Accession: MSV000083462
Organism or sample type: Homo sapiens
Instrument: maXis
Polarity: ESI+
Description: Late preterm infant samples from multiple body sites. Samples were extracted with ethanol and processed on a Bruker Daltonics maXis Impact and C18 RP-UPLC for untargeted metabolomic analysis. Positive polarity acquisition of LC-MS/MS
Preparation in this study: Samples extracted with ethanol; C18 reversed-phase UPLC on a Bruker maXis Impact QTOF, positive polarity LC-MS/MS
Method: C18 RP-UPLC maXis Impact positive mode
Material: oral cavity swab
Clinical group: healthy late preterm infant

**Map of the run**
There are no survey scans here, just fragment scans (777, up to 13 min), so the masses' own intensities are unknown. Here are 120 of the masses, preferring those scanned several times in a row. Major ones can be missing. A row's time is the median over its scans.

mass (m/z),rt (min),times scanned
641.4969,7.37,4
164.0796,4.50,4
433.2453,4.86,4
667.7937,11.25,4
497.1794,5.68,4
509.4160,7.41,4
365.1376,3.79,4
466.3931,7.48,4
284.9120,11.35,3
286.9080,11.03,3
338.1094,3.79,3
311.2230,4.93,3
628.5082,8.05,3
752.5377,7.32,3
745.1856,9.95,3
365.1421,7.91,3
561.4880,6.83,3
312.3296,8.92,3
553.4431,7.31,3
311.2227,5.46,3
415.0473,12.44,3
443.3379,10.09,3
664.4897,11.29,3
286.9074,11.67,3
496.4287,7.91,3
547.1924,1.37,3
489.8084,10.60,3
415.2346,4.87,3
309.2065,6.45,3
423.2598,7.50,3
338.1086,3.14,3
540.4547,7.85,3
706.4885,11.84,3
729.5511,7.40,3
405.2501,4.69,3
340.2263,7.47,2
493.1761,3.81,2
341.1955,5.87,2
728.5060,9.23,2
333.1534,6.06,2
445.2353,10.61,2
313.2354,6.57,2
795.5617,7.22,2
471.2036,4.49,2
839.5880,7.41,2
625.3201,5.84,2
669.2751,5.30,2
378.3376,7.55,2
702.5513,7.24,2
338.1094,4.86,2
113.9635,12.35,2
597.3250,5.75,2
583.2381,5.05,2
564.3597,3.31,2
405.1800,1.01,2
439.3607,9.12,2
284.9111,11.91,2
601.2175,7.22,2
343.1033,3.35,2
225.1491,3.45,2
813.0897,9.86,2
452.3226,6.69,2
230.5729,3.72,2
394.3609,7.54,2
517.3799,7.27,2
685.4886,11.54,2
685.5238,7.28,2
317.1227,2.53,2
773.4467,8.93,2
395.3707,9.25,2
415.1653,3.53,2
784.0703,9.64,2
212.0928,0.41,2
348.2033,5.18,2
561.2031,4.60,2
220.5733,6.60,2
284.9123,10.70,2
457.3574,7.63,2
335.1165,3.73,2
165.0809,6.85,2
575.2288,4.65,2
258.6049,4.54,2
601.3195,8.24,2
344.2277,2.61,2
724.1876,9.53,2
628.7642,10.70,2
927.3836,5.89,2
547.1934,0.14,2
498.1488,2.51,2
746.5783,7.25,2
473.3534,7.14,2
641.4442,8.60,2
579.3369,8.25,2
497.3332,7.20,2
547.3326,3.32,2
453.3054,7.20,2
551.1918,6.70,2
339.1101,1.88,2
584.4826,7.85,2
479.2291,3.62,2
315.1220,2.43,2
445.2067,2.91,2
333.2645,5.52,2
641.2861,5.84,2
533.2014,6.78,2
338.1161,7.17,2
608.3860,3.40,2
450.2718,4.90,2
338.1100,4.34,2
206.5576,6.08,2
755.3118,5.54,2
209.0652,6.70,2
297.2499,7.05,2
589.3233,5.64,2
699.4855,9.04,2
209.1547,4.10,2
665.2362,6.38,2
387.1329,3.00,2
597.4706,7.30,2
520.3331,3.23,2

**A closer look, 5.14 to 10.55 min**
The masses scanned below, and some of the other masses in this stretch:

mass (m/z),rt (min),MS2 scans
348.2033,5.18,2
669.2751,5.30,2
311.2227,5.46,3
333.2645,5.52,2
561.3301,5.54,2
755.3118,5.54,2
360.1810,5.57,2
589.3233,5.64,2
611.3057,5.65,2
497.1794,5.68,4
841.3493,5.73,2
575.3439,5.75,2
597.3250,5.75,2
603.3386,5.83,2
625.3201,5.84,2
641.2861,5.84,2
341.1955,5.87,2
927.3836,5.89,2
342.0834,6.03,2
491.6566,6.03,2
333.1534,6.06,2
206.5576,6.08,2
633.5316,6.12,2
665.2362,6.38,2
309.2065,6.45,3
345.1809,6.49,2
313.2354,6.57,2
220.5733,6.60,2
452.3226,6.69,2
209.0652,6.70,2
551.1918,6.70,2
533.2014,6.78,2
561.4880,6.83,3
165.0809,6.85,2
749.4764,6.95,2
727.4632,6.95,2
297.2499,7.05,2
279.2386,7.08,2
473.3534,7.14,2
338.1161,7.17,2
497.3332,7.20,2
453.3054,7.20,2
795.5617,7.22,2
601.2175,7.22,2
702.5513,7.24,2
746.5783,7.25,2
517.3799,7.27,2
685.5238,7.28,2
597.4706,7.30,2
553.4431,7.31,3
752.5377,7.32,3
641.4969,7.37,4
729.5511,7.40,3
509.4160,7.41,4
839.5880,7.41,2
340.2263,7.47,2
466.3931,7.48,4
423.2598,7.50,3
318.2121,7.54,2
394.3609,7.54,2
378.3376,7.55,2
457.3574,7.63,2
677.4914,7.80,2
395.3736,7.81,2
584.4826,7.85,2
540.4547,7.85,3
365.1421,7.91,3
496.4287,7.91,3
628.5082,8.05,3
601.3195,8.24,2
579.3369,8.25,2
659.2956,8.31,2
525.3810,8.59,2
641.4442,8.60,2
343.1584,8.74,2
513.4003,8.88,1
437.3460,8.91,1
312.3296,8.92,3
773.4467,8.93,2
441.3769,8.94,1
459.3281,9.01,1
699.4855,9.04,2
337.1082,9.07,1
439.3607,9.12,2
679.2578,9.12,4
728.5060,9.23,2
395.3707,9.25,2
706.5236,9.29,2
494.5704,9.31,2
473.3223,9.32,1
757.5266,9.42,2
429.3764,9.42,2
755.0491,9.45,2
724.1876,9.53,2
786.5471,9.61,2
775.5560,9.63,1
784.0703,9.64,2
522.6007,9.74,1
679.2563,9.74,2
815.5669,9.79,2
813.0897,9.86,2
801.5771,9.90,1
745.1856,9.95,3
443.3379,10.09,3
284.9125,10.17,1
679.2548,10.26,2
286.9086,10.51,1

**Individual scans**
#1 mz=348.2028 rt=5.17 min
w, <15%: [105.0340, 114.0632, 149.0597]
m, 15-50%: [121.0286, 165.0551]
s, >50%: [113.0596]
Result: Likely Tetraethylene glycol dimethacrylate, C=C(C)C(=O)OCCOCCOCCOCCOC(=O)C(=C)C (C16H26O7, [M+NH4]+).
Chance of each structure for C16H26O7 [M+NH4]+: Tetraethylene glycol dimethacrylate, C=C(C)C(=O)OCCOCCOCCOCCOC(=O)C(=C)C: 0.76; none of these: 0.24
Peak formulas, by exact mass: m/z 105.0340 C7H5O+; m/z 113.0596 C6H9O2+ (piece *CCOC(=O)C(=C)C); m/z 121.0286 C7H5O2+; m/z 149.0597 C9H9O2+; m/z 165.0551 C9H9O3+

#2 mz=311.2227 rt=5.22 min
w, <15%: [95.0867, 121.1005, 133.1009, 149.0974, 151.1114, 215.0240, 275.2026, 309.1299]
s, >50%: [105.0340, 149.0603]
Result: C18H31O4+; most likely C18H30O4 as [M+H]+. No structure assigned.
Peak formulas, by exact mass: m/z 95.0867 C7H11+; m/z 105.0340 C7H5O+; m/z 121.1005 C9H13+; m/z 133.1009 C10H13+; m/z 149.0603 C9H9O2+; m/z 149.0974 C10H13O+; m/z 151.1114 C10H15O+; m/z 275.2026 C18H27O2+ (loss of 2 H2O)

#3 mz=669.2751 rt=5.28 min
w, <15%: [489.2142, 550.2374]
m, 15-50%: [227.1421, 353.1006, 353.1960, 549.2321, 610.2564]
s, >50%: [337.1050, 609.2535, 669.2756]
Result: Ion formula probably C30H46NaO15+.

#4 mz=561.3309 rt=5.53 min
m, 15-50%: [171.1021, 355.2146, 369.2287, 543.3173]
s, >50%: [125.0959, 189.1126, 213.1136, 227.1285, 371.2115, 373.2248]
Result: Ion formula probably C28H49O11+.
Peak formulas, by exact mass: m/z 125.0959 C8H13O+; m/z 171.1021 C9H15O3+; m/z 189.1126 C9H17O4+; m/z 213.1136 C11H17O4+; m/z 227.1285 C12H19O4+; m/z 355.2146 C19H31O6+; m/z 369.2287 C20H33O6+; m/z 373.2248 C19H33O7+; m/z 543.3173 C28H47O10+ (loss of H2O)

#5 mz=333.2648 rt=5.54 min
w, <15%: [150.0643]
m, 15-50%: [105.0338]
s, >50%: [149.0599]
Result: Composition C18H37O5+; not identified further. This scan alone may not settle the call.

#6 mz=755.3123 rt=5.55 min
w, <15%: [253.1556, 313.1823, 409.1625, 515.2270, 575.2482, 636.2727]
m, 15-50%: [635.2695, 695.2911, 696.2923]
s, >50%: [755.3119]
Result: Ion formula probably C34H52NaO17+.

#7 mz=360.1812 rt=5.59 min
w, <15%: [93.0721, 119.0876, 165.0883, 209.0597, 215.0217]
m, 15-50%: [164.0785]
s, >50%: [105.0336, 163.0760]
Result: Tentatively Di(propylene glycol) dibenzoate, CC(COCC(C)OC(=O)c1ccccc1)OC(=O)c1ccccc1 (C20H22O5, [M+NH4]+). Likely class: Benzene and substituted derivatives.
Chance of each structure for C20H22O5 [M+NH4]+: Di(propylene glycol) dibenzoate, CC(COCC(C)OC(=O)c1ccccc1)OC(=O)c1ccccc1: 0.62; 2-(2-benzoyloxypropoxy)propyl benzoate, CC(COC(=O)c1ccccc1)OCC(C)OC(=O)c1ccccc1: 0.14; 2-(1-benzoyloxypropan-2-yloxy)propyl benzoate, CC(COC(=O)c1ccccc1)OC(C)COC(=O)c1ccccc1: 0.06; 3-(3-benzoyloxypropoxy)propyl benzoate, O=C(OCCCOCCCOC(=O)c1ccccc1)c1ccccc1: 0.04; none of these: 0.14
Peak formulas, by exact mass: m/z 105.0336 C7H5O+; m/z 163.0760 C10H11O2+

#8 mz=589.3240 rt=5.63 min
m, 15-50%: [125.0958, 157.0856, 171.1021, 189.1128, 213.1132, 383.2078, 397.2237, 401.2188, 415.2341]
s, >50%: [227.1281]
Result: Ion formula probably C29H49O12+. Another ion of the same compound would help confirm this.
Peak formulas, by exact mass: m/z 125.0958 C8H13O+; m/z 157.0856 C8H13O3+; m/z 171.1021 C9H15O3+; m/z 189.1128 C9H17O4+; m/z 213.1132 C11H17O4+; m/z 227.1281 C12H19O4+; m/z 383.2078 C20H31O7+; m/z 397.2237 C21H33O7+; m/z 401.2188 C20H33O8+; m/z 415.2341 C21H35O8+

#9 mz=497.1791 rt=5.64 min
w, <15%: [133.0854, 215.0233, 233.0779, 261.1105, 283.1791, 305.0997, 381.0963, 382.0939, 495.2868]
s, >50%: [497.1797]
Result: C25H30NaO9+; most likely C25H30O9 as [M+Na]+. No structure assigned. Likely class: Benzene and substituted derivatives. This scan alone may not settle the call.
Peak formulas, by exact mass: m/z 133.0854 C6H13O3+; m/z 381.0963 C19H18NaO7+; m/z 497.1797 C25H30NaO9+ (precursor)

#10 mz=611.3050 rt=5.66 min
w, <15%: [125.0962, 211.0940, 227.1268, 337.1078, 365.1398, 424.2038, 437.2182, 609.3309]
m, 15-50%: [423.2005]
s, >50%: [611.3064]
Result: Ion formula probably C29H48NaO12+.
Peak formulas, by exact mass: m/z 125.0962 C8H13O+; m/z 337.1078 C11H22NaO10+; m/z 611.3064 C29H48NaO12+ (precursor)

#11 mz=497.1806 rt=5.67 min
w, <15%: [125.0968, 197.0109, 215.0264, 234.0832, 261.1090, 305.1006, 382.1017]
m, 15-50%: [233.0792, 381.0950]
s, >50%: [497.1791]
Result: C25H30NaO9+; most likely C25H30O9 as [M+Na]+. No structure assigned. Likely class: Benzene and substituted derivatives.
Peak formulas, by exact mass: m/z 125.0968 C8H13O+; m/z 381.0950 C19H18NaO7+; m/z 497.1791 C25H30NaO9+ (precursor)

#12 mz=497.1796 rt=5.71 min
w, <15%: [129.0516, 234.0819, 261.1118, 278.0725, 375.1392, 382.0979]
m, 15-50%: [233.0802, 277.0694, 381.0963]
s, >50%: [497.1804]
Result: C25H30NaO9+; most likely C25H30O9 as [M+Na]+. No structure assigned. Likely class: Benzene and substituted derivatives.
Peak formulas, by exact mass: m/z 129.0516 C4H10NaO3+; m/z 381.0963 C19H18NaO7+; m/z 497.1804 C25H30NaO9+ (precursor)

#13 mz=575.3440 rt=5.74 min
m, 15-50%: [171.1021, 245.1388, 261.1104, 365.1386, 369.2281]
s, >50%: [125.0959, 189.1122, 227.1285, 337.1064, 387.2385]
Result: Ion formula probably C29H51O11+.
Peak formulas, by exact mass: m/z 125.0959 C8H13O+; m/z 171.1021 C9H15O3+; m/z 189.1122 C9H17O4+; m/z 227.1285 C12H19O4+; m/z 245.1388 C12H21O5+; m/z 261.1104 C15H17O4+; m/z 369.2281 C20H33O6+; m/z 387.2385 C20H35O7+

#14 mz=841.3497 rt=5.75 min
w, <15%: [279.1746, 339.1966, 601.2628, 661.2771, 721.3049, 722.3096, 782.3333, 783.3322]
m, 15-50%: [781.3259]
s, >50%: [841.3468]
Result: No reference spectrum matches. No formula scored well. Mass differences fit C2H4O2 to 781.3259, C6H12O6 to 661.2771.

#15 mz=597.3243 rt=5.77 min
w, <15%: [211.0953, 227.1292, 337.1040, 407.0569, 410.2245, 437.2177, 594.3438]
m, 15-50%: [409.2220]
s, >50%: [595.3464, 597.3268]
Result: Composition C29H50NaO11+; not identified further. This scan alone may not settle the call.

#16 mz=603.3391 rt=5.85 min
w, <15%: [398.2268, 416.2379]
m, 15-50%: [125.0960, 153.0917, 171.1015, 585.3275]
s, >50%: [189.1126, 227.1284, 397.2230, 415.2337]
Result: Ion formula probably C30H51O12+.
Peak formulas, by exact mass: m/z 125.0960 C8H13O+; m/z 153.0917 C9H13O2+; m/z 171.1015 C9H15O3+; m/z 189.1126 C9H17O4+; m/z 227.1284 C12H19O4+; m/z 397.2230 C21H33O7+; m/z 415.2337 C21H35O8+; m/z 585.3275 C30H49O11+ (loss of H2O)

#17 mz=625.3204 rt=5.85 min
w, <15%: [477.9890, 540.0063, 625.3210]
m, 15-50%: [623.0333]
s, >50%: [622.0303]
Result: Ion formula probably C30H50NaO12+. This scan alone may not settle the call. Much of the strong signal is not assigned to this ion.

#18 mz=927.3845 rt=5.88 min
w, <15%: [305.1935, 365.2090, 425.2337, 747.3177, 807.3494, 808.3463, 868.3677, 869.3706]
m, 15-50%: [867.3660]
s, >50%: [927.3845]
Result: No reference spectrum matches. No formula scored well. Mass differences fit C2H4O2 to 867.3660, C6H12O6 to 747.3177.

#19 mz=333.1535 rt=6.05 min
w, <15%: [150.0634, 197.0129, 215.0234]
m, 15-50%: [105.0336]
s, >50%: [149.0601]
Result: Likely Diethylene glycol dibenzoate, O=C(OCCOCCOC(=O)c1ccccc1)c1ccccc1 (C18H18O5, [M+NH4]+). The selected precursor is its M+1 isotope peak.

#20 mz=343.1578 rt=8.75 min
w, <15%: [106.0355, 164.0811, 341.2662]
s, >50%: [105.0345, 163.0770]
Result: Tentatively Di(propylene glycol) dibenzoate, CC(COCC(C)OC(=O)c1ccccc1)OC(=O)c1ccccc1 (C20H22O5, [M+H]+). Likely class: Benzene and substituted derivatives. This scan alone may not settle the call.
Chance of each structure for C20H22O5 [M+H]+: Di(propylene glycol) dibenzoate, CC(COCC(C)OC(=O)c1ccccc1)OC(=O)c1ccccc1: 0.57; 2-(2-benzoyloxypropoxy)propyl benzoate, CC(COC(=O)c1ccccc1)OCC(C)OC(=O)c1ccccc1: 0.10; 3-(3-benzoyloxypropoxy)propyl benzoate, O=C(OCCCOCCCOC(=O)c1ccccc1)c1ccccc1: 0.09; 2-(1-benzoyloxypropan-2-yloxy)propyl benzoate, CC(COC(=O)c1ccccc1)OC(C)COC(=O)c1ccccc1: 0.08; none of these: 0.16
Peak formulas, by exact mass: m/z 105.0345 C7H5O+; m/z 163.0770 C10H11O2+

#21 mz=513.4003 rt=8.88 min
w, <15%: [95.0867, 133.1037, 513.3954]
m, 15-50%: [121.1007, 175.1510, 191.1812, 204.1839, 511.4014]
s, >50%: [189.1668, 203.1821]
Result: Ion formula probably C33H53O4+. Much of the strong signal is not assigned to this ion.

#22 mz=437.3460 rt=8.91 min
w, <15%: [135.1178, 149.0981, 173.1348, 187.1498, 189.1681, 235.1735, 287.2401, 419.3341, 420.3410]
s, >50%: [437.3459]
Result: C30H45O2+; most likely C30H44O2 as [M+H]+. No structure assigned. Likely class: Prenol lipids.
Chance of each structure for C30H44O2 [M+H]+: CC1CCC2(C)CCC3(C)C(=CC(=O)C4C5(C)C=CC(=O)C(C)(C)C5CCC43C)C2C1C (in silico): 0.07; CC1(C)CCC2(C)CCC3(C)C(=CC(=O)C4C5(C)C=CC(=O)C(C)(C)C5CCC43C)C2C1 (in silico): 0.05; none of these: 0.88
Peak formulas, by exact mass: m/z 135.1178 C10H15+; m/z 187.1498 C14H19+; m/z 419.3341 C30H43O+ (loss of H2O)

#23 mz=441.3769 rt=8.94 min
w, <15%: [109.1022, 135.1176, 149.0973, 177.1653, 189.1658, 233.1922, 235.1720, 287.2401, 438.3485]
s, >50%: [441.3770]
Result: Ion formula probably C30H49O2+. This scan alone may not settle the call.
Chance of each structure for C30H48O2 [M+H]+: 11-oxo-alpha-amyrin, CC1CCC2(C)CCC3(C)C(=CC(=O)C4C5(C)CCC(O)C(C)(C)C5CCC43C)C2C1C: 0.11; 11-oxo-beta-amyrin, CC1(C)CCC2(C)CCC3(C)C(=CC(=O)C4C5(C)CCC(O)C(C)(C)C5CCC43C)C2C1: 0.09; none of these: 0.80
Peak formulas, by exact mass: m/z 109.1022 C8H13+; m/z 135.1176 C10H15+; m/z 149.0973 C10H13O+; m/z 177.1653 C13H21+; m/z 233.1922 C16H25O+; m/z 441.3770 C30H49O2+ (precursor)

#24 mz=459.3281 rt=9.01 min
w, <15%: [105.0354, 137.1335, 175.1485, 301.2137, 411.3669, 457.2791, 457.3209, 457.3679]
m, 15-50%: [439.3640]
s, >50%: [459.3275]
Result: Ion formula probably C30H44NaO2+. Another ion of the same compound would help confirm this.

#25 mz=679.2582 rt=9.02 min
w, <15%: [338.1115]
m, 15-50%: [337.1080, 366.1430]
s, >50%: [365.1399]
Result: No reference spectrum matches. Candidate ion formulas, none certain: C33H43O15+, score 0.35; C31H44NaO15+, score 0.14.

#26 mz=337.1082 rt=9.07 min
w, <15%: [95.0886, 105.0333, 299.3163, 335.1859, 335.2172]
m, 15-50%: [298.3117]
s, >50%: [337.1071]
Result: Ion formula probably C18H18NaO5+. This scan alone may not settle the call.

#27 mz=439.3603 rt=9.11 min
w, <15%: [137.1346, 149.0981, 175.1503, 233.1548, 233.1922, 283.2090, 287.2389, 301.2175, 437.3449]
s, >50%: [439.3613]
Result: C30H47O2+; most likely C30H46O2 as [M+H]+. No structure assigned. Likely class: Prenol lipids. This scan alone may not settle the call.
Chance of each structure for C30H46O2 [M+H]+: CC1(CO)CCC2(C)CCC3(C)C(=CC(=O)C4C5(C)CC=CC(C)(C)C5CCC43C)C2C1: 0.06; CC1CCC2(C)CCC3(C)C(=CC(=O)C4C5(C)CCC(=O)C(C)(C)C5CCC43C)C2C1C: 0.05; Olean-12-ene-3,11-dione, CC1(C)CCC2(C)CCC3(C)C(=CC(=O)C4C5(C)CCC(=O)C(C)(C)C5CCC43C)C2C1: 0.05; none of these: 0.84
Peak formulas, by exact mass: m/z 233.1548 C15H21O2+; m/z 233.1922 C16H25O+; m/z 287.2389 C20H31O+; m/z 301.2175 C20H29O2+; m/z 439.3613 C30H47O2+ (precursor)

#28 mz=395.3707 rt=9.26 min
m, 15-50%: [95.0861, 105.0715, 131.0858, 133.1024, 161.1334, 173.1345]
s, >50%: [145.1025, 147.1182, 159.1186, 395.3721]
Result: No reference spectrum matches. No formula scored well. Small ions: 95.0861 C7H11+.

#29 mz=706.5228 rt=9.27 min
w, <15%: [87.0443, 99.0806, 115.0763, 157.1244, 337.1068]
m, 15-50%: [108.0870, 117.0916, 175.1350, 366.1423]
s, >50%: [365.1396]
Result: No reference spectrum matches. No formula scored well. Small ions: 87.0443 C4H7O2+.

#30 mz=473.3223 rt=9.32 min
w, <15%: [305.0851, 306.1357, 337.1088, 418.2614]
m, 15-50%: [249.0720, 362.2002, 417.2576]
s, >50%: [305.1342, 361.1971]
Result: Composition C29H46O3P+; not identified further. This scan alone may not settle the call. Much of the strong signal is not assigned to this ion.

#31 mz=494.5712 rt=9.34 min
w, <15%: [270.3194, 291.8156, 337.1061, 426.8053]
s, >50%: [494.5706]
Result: Ion formula probably C34H72N+. This scan alone may not settle the call.

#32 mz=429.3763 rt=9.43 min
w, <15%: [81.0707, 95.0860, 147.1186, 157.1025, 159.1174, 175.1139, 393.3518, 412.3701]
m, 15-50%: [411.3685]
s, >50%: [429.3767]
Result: Composition C29H49O2+; not identified further. Likely class: Steroids and steroid derivatives.
Peak formulas, by exact mass: m/z 81.0707 C6H9+; m/z 95.0860 C7H11+; m/z 157.1025 C12H13+; m/z 159.1174 C12H15+; m/z 393.3518 C29H45+ (loss of 2 H2O); m/z 429.3767 C29H49O2+ (precursor)

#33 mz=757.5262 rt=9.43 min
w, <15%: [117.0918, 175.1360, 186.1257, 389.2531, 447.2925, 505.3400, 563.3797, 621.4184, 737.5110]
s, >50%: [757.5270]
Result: Ion formula probably C42H75N2NaO6P+. Another ion of the same compound would help confirm this.
Peak formulas, by exact mass: m/z 117.0918 C6H13O2+; m/z 757.5270 C42H75N2NaO6P+ (precursor)

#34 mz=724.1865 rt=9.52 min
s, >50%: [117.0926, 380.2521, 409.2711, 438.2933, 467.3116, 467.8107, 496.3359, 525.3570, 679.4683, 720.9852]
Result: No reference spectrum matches. No formula scored well. Small ions: 117.0926 C6H13O2+.

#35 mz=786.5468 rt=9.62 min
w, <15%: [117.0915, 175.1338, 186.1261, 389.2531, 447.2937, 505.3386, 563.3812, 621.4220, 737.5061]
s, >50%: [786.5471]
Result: Probably PC O-36:6, C44H78NO7P, as [M+Na]+. Another ion of the same compound would help confirm this.
Peak formulas, by exact mass: m/z 117.0915 C6H13O2+; m/z 175.1338 C9H19O3+; m/z 786.5471 C44H78NNaO7P+ (precursor)

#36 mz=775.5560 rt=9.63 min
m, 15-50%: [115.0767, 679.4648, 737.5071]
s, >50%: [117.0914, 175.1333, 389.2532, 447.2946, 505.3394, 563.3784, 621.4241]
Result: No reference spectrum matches. No formula scored well. Small ions: 115.0767 C6H11O2+.

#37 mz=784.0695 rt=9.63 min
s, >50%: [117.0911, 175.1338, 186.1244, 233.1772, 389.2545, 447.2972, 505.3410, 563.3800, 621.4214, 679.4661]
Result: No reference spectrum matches. No formula scored well.

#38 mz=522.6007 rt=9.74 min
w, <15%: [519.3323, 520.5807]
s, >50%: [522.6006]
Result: Ion formula probably C36H76N+.

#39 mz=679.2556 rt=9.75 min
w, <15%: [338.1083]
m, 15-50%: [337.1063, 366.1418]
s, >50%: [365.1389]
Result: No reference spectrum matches. Candidate ion formulas, none certain: C33H43O15+, score 0.19; C40H39O10+, score 0.10.

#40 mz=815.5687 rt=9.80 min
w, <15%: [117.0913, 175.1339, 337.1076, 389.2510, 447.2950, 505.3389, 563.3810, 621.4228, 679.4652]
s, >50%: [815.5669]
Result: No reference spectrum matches. No formula scored well.

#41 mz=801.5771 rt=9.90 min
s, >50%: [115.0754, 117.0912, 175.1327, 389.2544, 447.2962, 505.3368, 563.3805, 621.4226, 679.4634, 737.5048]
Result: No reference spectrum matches. No formula scored well.

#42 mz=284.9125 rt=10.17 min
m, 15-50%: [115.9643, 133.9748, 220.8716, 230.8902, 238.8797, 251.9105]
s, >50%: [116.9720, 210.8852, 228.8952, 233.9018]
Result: Likely inorganic or metal-containing ion.

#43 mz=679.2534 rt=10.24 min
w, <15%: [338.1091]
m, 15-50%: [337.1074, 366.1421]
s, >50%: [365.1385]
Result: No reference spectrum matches. Candidate ion formulas, none certain: C40H39O10+, score 0.14.

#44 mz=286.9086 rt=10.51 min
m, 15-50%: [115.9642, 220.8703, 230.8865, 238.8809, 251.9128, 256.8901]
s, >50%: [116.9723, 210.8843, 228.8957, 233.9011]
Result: Likely inorganic or metal-containing ion.

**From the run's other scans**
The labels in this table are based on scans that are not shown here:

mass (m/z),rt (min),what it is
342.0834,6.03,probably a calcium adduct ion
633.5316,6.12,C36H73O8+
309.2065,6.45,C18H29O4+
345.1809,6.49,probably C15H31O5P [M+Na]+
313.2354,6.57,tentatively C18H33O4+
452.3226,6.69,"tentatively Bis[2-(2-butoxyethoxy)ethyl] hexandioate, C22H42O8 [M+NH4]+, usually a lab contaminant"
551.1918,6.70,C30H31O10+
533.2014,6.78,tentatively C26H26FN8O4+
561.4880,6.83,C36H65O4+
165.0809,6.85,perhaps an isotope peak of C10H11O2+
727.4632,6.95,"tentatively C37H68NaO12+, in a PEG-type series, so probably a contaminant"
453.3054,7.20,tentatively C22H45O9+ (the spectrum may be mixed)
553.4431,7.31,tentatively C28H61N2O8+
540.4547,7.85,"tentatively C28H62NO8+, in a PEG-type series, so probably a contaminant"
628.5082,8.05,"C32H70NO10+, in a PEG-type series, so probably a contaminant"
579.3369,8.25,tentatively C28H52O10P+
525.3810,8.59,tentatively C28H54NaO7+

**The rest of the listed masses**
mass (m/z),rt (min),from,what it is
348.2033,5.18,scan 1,"likely Tetraethylene glycol dimethacrylate, C16H26O7 [M+NH4]+, usually a lab contaminant"
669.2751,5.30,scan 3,tentatively C30H46NaO15+
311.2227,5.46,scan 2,probably C18H30O4 [M+H]+
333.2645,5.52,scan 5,probably C18H37O5+
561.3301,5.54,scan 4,tentatively C28H49O11+
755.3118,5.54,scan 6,tentatively C34H52NaO17+
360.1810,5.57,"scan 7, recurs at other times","tentatively Di(propylene glycol) dibenzoate, C20H22O5 [M+NH4]+, usually a lab contaminant (perhaps background, or a peak's tail)"
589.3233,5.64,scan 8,tentatively C29H49O12+
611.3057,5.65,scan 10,tentatively C29H48NaO12+
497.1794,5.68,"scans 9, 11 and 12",probably C25H30O9 [M+Na]+
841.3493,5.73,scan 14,unlabelled
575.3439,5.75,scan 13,tentatively C29H51O11+
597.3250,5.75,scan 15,probably C29H50NaO11+
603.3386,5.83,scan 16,tentatively C30H51O12+
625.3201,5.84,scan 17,tentatively C30H50NaO12+ (the spectrum may be mixed)
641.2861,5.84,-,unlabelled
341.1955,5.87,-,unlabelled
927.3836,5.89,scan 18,unlabelled
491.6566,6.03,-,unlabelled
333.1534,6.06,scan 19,perhaps an isotope peak of C18H22NO5+
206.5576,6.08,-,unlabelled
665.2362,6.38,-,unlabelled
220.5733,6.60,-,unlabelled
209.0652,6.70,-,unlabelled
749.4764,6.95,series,"probably an ethoxylated polymer, in a series with steps of C2H4O"
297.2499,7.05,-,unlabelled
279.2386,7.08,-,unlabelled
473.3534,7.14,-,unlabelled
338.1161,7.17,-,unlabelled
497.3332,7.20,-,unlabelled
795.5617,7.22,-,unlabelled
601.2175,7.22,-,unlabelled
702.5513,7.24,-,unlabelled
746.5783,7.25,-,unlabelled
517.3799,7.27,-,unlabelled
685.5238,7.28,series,"probably an ethoxylated polymer, in a series with steps of C2H4O"
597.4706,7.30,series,"probably an ethoxylated polymer, in a series with steps of C2H4O"
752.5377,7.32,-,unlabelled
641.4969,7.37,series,"probably an ethoxylated polymer, in a series with steps of C2H4O"
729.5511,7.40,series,"probably an ethoxylated polymer, in a series with steps of C2H4O"
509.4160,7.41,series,"probably an ethoxylated polymer, in a series with steps of C2H4O"
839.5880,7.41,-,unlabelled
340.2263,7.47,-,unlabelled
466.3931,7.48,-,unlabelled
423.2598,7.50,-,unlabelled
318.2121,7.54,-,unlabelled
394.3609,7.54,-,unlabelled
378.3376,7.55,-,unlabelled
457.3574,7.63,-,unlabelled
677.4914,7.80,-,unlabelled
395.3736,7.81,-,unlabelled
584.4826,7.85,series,"probably an ethoxylated polymer, in a series with steps of C2H4O"
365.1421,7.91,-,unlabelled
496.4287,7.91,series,"probably an ethoxylated polymer, in a series with steps of C2H4O"
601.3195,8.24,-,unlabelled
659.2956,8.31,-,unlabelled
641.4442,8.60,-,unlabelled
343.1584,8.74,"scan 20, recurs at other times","tentatively Di(propylene glycol) dibenzoate, C20H22O5 [M+H]+, usually a lab contaminant (perhaps background, or a peak's tail)"
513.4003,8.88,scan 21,tentatively C33H53O4+ (the spectrum may be mixed)
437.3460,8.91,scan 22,probably C30H44O2 [M+H]+
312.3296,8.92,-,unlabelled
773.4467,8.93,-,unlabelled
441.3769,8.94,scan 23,tentatively C30H49O2+
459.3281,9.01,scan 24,tentatively C30H44NaO2+
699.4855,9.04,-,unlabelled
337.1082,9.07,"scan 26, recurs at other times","tentatively C18H18NaO5+ (perhaps background, or a peak's tail)"
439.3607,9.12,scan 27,probably C30H46O2 [M+H]+
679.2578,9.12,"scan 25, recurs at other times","unlabelled (perhaps background, or a peak's tail)"
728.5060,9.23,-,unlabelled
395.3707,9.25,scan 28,unlabelled
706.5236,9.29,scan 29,unlabelled
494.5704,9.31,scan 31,tentatively C34H72N+
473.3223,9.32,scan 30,probably C29H46O3P+ (the spectrum may be mixed)
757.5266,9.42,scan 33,tentatively C42H75N2NaO6P+
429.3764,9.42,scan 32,C29H49O2+
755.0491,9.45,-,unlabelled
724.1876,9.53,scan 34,unlabelled
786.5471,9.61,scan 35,"likely PC O-36:6, C44H78NO7P [M+Na]+"
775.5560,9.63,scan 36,unlabelled
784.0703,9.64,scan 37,unlabelled
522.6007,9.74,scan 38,tentatively C36H76N+
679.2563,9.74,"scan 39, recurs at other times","unlabelled (perhaps background, or a peak's tail)"
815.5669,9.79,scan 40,unlabelled
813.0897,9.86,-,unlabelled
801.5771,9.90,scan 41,unlabelled
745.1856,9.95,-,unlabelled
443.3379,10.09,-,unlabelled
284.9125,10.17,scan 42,probably an inorganic or metal-containing ion
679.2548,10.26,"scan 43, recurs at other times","unlabelled (perhaps background, or a peak's tail)"
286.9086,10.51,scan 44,probably an inorganic or metal-containing ion